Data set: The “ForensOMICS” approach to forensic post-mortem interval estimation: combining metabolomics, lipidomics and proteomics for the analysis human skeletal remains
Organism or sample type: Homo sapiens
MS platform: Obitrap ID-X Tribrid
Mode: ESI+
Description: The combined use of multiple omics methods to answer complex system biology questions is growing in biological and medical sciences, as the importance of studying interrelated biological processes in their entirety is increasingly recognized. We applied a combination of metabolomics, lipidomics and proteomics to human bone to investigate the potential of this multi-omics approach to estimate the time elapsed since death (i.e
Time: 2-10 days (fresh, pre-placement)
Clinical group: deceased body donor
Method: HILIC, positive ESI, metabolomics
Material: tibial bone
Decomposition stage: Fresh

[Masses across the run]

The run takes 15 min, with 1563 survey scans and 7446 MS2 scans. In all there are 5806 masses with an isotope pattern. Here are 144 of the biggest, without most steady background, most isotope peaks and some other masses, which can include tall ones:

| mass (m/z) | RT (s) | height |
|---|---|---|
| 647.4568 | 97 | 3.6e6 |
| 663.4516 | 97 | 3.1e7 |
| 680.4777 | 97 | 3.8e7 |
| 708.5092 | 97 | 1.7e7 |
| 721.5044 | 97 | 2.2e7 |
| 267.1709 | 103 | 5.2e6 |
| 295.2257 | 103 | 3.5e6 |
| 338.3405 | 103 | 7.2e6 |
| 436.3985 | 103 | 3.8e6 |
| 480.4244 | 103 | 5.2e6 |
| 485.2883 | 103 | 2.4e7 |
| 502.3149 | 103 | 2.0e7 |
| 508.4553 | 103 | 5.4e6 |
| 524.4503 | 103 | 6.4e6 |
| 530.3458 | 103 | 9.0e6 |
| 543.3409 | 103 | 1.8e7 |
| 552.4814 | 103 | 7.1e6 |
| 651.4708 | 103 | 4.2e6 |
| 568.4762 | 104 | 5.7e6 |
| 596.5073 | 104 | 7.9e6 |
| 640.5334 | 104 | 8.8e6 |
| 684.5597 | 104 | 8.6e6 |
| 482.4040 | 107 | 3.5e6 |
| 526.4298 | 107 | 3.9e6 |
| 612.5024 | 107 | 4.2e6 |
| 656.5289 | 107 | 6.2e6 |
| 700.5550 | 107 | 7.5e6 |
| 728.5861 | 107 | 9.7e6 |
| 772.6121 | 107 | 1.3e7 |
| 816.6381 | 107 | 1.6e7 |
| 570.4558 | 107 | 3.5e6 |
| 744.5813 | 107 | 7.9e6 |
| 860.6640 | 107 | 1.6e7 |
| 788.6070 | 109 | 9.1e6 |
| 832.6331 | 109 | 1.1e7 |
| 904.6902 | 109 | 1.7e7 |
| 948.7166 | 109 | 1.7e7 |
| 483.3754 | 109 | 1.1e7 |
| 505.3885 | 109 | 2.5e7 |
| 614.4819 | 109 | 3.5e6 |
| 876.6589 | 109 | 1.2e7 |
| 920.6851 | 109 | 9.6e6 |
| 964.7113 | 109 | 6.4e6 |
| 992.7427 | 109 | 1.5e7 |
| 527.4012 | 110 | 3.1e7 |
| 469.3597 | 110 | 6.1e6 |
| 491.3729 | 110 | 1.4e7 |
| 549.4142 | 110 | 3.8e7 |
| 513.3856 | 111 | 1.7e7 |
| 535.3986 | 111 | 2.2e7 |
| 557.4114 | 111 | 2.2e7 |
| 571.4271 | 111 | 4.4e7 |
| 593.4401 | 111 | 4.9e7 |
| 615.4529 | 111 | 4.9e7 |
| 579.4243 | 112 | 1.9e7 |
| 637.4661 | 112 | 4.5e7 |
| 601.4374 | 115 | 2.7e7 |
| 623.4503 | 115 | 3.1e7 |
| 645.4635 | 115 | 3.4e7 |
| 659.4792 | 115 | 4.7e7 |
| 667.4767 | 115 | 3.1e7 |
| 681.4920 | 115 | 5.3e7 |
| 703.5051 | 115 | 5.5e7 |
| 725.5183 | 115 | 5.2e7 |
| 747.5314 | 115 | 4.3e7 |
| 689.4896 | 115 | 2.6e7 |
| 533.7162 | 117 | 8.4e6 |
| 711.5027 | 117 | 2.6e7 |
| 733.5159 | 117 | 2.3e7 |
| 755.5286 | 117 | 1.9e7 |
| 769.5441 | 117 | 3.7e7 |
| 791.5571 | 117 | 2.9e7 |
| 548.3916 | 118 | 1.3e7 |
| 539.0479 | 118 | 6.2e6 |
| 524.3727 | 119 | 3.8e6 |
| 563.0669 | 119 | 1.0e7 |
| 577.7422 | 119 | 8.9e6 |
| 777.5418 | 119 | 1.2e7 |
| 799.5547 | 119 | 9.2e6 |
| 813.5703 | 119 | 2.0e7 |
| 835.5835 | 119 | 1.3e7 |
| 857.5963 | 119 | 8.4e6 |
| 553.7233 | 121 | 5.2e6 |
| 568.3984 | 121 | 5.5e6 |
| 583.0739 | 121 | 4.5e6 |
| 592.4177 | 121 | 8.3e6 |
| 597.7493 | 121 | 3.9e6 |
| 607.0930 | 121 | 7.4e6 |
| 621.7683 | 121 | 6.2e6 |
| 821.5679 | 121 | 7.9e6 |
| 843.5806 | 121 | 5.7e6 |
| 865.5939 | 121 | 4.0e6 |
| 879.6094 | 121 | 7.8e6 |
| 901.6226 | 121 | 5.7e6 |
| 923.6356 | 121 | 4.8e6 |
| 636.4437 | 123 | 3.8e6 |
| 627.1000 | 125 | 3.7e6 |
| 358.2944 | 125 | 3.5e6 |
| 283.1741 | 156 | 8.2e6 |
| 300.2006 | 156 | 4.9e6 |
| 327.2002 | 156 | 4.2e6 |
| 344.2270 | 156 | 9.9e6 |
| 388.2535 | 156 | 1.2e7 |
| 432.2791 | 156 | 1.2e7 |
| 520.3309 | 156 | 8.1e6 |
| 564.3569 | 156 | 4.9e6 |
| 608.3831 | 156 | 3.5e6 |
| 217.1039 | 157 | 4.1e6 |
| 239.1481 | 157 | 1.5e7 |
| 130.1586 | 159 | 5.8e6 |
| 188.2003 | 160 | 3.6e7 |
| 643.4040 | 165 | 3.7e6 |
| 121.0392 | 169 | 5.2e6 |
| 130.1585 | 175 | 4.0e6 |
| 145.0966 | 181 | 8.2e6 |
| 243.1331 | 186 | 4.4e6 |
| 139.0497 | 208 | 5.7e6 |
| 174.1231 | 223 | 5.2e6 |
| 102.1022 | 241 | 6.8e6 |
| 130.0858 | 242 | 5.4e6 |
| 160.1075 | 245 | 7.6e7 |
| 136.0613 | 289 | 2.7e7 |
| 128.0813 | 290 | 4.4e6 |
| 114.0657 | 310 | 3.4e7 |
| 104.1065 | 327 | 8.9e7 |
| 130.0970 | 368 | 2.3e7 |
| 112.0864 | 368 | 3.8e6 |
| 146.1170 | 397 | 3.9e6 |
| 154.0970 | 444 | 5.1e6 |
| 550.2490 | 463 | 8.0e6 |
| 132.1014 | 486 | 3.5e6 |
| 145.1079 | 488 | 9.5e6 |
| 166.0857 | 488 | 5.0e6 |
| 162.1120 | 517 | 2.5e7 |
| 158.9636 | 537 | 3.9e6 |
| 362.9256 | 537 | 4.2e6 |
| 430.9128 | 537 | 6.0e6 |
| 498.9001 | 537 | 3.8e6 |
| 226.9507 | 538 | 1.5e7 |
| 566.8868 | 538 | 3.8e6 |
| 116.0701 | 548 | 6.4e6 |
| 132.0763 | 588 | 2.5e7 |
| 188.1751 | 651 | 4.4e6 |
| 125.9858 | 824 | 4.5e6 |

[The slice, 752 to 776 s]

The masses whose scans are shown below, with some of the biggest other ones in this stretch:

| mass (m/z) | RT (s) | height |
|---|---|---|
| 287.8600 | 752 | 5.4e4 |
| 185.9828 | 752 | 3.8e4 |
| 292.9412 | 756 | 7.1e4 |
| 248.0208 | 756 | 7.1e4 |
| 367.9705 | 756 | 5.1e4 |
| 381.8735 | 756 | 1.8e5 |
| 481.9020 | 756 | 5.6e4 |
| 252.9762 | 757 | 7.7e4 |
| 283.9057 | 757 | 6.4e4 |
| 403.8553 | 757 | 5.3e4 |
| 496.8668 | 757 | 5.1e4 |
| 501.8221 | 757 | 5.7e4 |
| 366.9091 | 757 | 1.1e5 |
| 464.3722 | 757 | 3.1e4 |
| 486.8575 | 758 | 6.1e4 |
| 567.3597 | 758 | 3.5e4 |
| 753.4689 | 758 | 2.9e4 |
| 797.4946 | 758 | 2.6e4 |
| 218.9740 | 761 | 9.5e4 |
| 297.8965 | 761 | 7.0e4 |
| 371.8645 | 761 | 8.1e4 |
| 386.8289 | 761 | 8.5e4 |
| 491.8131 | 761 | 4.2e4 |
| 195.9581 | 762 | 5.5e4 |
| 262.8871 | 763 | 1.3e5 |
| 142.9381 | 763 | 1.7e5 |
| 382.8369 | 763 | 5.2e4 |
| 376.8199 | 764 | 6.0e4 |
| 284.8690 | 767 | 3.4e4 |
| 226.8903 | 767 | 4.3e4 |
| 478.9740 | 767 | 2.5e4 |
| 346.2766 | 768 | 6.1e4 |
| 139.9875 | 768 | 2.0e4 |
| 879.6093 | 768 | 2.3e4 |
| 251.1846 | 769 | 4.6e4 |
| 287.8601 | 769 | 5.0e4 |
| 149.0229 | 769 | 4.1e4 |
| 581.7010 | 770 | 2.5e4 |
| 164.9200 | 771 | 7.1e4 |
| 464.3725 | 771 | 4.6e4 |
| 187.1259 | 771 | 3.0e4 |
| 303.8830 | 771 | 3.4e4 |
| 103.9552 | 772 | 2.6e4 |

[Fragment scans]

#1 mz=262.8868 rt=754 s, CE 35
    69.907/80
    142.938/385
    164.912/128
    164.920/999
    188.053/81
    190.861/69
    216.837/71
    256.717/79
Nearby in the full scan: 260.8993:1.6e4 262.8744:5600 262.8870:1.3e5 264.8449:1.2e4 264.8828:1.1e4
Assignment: Reads as inorganic or metal-containing ion. A better scan would help confirm this.

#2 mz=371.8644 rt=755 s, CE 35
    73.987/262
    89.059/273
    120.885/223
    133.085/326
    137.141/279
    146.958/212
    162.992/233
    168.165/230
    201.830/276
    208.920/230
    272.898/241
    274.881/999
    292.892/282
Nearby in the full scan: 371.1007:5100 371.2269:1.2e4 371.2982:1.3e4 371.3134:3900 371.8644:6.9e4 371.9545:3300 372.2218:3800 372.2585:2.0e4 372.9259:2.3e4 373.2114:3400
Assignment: Reads as inorganic or metal-containing ion.

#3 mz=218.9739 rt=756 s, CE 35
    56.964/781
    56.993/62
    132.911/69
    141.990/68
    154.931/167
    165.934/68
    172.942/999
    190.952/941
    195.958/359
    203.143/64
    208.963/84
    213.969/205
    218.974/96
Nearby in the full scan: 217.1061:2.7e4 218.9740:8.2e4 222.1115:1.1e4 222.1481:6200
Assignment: Reads as inorganic or metal-containing ion.

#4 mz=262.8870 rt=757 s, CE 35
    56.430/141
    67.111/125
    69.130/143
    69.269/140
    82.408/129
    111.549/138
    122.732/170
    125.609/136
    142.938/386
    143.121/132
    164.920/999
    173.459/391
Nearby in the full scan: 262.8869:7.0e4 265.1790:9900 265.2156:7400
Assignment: Reads as inorganic or metal-containing ion. A better scan would help confirm this.

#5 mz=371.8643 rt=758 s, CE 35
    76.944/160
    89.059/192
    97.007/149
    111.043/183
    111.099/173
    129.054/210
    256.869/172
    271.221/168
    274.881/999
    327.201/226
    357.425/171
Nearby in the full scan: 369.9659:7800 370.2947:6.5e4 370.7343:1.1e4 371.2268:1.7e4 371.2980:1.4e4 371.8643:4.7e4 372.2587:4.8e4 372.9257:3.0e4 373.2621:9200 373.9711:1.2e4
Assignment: No annotation. The spectrum may be mixed.

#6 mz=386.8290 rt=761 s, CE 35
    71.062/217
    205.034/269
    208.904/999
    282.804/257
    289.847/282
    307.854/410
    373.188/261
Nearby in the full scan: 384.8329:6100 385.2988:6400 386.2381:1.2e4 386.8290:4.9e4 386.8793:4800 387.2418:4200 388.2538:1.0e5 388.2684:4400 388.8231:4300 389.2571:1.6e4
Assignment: Reads as inorganic or metal-containing ion.

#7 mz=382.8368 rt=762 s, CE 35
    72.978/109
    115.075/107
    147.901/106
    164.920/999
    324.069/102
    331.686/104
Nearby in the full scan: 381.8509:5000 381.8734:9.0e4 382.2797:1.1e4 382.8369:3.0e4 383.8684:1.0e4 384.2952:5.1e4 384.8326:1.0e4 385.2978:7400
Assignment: Reads as inorganic or metal-containing ion.

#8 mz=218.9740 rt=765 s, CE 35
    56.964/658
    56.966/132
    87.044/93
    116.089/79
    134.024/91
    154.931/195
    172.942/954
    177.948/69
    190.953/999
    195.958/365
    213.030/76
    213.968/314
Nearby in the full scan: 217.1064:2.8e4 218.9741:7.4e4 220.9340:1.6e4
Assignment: Reads as inorganic or metal-containing ion.

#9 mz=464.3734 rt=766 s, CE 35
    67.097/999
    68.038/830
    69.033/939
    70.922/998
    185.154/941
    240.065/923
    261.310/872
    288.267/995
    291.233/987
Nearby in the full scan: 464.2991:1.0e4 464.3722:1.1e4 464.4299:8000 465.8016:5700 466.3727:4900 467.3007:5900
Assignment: Tentative composition C28H50NO4+. A better scan would help confirm this. The spectrum may be mixed.

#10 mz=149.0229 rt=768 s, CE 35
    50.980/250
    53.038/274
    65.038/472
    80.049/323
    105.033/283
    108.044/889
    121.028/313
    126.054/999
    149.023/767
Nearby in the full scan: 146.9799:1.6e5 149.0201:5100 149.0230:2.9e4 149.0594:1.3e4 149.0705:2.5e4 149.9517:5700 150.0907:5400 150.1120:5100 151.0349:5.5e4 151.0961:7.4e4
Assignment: Ion formula C8H5O3+; adduct and structure open. The spectrum may be mixed.

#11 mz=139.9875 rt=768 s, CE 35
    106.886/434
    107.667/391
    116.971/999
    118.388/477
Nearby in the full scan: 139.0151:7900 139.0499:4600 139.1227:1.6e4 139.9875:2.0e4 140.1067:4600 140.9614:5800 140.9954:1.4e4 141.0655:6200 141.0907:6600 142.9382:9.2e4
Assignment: Reads as inorganic or metal-containing ion. A better scan would help confirm this.

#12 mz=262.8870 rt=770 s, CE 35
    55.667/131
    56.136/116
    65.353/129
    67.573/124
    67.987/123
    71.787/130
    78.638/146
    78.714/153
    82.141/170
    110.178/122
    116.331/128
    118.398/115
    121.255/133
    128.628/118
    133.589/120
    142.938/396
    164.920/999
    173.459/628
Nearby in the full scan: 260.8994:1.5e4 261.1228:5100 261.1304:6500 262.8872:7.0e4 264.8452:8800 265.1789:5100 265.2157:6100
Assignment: Reads as inorganic or metal-containing ion. A better scan would help confirm this.

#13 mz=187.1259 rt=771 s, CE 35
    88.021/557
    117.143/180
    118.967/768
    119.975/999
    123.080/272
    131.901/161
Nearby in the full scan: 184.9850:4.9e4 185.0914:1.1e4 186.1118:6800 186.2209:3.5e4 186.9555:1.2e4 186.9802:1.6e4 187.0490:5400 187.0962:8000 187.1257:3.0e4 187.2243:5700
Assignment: Ion formula C9H19N2S+; adduct and structure open. A better scan would help confirm this. Much of the strong signal is not assigned to this ion. The spectrum may be mixed.

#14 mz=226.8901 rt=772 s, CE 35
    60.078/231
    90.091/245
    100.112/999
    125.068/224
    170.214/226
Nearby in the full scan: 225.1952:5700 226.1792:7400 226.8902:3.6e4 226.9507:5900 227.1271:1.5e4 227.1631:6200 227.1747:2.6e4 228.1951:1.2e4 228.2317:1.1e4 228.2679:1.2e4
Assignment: Unassigned. The spectrum may be mixed.

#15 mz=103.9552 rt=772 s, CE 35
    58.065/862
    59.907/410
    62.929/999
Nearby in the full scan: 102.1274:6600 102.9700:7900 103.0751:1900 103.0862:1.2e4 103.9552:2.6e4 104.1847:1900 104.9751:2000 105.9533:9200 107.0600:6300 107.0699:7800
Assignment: Reads as inorganic or metal-containing ion. A better scan would help confirm this.

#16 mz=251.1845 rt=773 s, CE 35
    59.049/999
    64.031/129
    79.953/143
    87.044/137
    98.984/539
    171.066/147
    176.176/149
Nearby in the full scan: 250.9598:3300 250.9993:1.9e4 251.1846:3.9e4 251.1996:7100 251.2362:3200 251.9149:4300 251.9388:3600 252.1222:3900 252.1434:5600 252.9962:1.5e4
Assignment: [M+H]+ of C12H26O5; best candidate, uncertain: Tetrapropylene glycol, CC(O)COC(C)COC(C)COC(C)CO. A better scan would help confirm this.
Ranked candidates for C12H26O5 [M+H]+:
Tetrapropylene glycol, CC(O)COC(C)COC(C)COC(C)CO (65%)
CC(O)COC(C)COCC(C)OCC(C)O (5%)
something else (30%)
Peaks:
87.044 C4H7O2+
64.031 C5H4+•
59.049 C3H7O+ loss of C9H20O4

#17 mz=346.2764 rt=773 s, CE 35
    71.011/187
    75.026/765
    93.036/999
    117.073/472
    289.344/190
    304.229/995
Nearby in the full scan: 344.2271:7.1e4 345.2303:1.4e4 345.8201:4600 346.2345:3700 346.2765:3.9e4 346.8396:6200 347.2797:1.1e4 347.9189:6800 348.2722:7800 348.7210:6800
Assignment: C19H40NO2S+ fits the precursor's mass; [M+H]+ of C19H39NO2S. Structure not assigned.
Peaks:
304.229 C16H34NO2S+ loss of C3H6
117.073 C6H13S+
93.036 C3H9OS+
75.026 C3H7S+

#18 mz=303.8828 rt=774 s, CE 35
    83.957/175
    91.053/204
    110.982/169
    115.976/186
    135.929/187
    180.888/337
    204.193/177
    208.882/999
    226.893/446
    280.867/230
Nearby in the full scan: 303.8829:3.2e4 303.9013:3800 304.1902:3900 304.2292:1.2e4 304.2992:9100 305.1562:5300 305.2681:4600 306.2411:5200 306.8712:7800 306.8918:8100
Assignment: Reads as inorganic or metal-containing ion.

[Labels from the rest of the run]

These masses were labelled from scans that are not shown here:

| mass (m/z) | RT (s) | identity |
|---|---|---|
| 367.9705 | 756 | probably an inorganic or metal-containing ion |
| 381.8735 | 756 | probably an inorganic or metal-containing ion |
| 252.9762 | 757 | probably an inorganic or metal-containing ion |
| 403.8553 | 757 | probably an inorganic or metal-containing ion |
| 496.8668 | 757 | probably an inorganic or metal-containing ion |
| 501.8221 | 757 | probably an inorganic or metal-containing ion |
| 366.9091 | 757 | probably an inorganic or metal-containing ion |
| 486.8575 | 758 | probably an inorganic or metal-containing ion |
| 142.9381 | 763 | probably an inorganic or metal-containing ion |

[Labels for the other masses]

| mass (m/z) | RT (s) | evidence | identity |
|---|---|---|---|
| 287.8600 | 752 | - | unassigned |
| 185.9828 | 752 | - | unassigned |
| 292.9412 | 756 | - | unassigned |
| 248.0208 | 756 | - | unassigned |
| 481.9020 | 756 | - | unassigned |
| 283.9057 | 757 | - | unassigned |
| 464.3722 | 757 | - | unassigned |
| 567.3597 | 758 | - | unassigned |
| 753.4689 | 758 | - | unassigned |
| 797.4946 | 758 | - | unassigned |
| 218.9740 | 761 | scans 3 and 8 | probably an inorganic or metal-containing ion |
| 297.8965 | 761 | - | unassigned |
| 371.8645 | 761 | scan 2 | probably an inorganic or metal-containing ion |
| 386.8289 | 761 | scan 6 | probably an inorganic or metal-containing ion |
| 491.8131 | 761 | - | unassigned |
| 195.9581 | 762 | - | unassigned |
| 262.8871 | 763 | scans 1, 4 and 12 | probably an inorganic or metal-containing ion |
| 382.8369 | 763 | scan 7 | probably an inorganic or metal-containing ion |
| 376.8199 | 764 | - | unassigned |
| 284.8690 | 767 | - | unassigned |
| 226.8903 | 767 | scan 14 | unassigned |
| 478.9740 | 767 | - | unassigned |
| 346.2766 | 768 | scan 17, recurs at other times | probably C19H39NO2S [M+H]+ (perhaps background, or a peak's tail) |
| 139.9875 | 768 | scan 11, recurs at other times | probably an inorganic or metal-containing ion (perhaps background, or a peak's tail) |
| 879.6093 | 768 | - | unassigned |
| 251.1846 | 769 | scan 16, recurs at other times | tentatively Tetrapropylene glycol, C12H26O5 [M+H]+, usually a lab contaminant (perhaps background, or a peak's tail) |
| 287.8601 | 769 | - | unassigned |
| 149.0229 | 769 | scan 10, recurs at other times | probably C8H5O3+ (the spectrum may be mixed) (perhaps background, or a peak's tail) |
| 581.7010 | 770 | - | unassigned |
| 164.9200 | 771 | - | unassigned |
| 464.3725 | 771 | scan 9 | tentatively C28H50NO4+ (the spectrum may be mixed) |
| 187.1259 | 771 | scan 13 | probably C9H19N2S+ (the spectrum may be mixed) |
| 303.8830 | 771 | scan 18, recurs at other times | probably an inorganic or metal-containing ion (perhaps background, or a peak's tail) |
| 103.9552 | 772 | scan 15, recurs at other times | probably an inorganic or metal-containing ion (perhaps background, or a peak's tail) |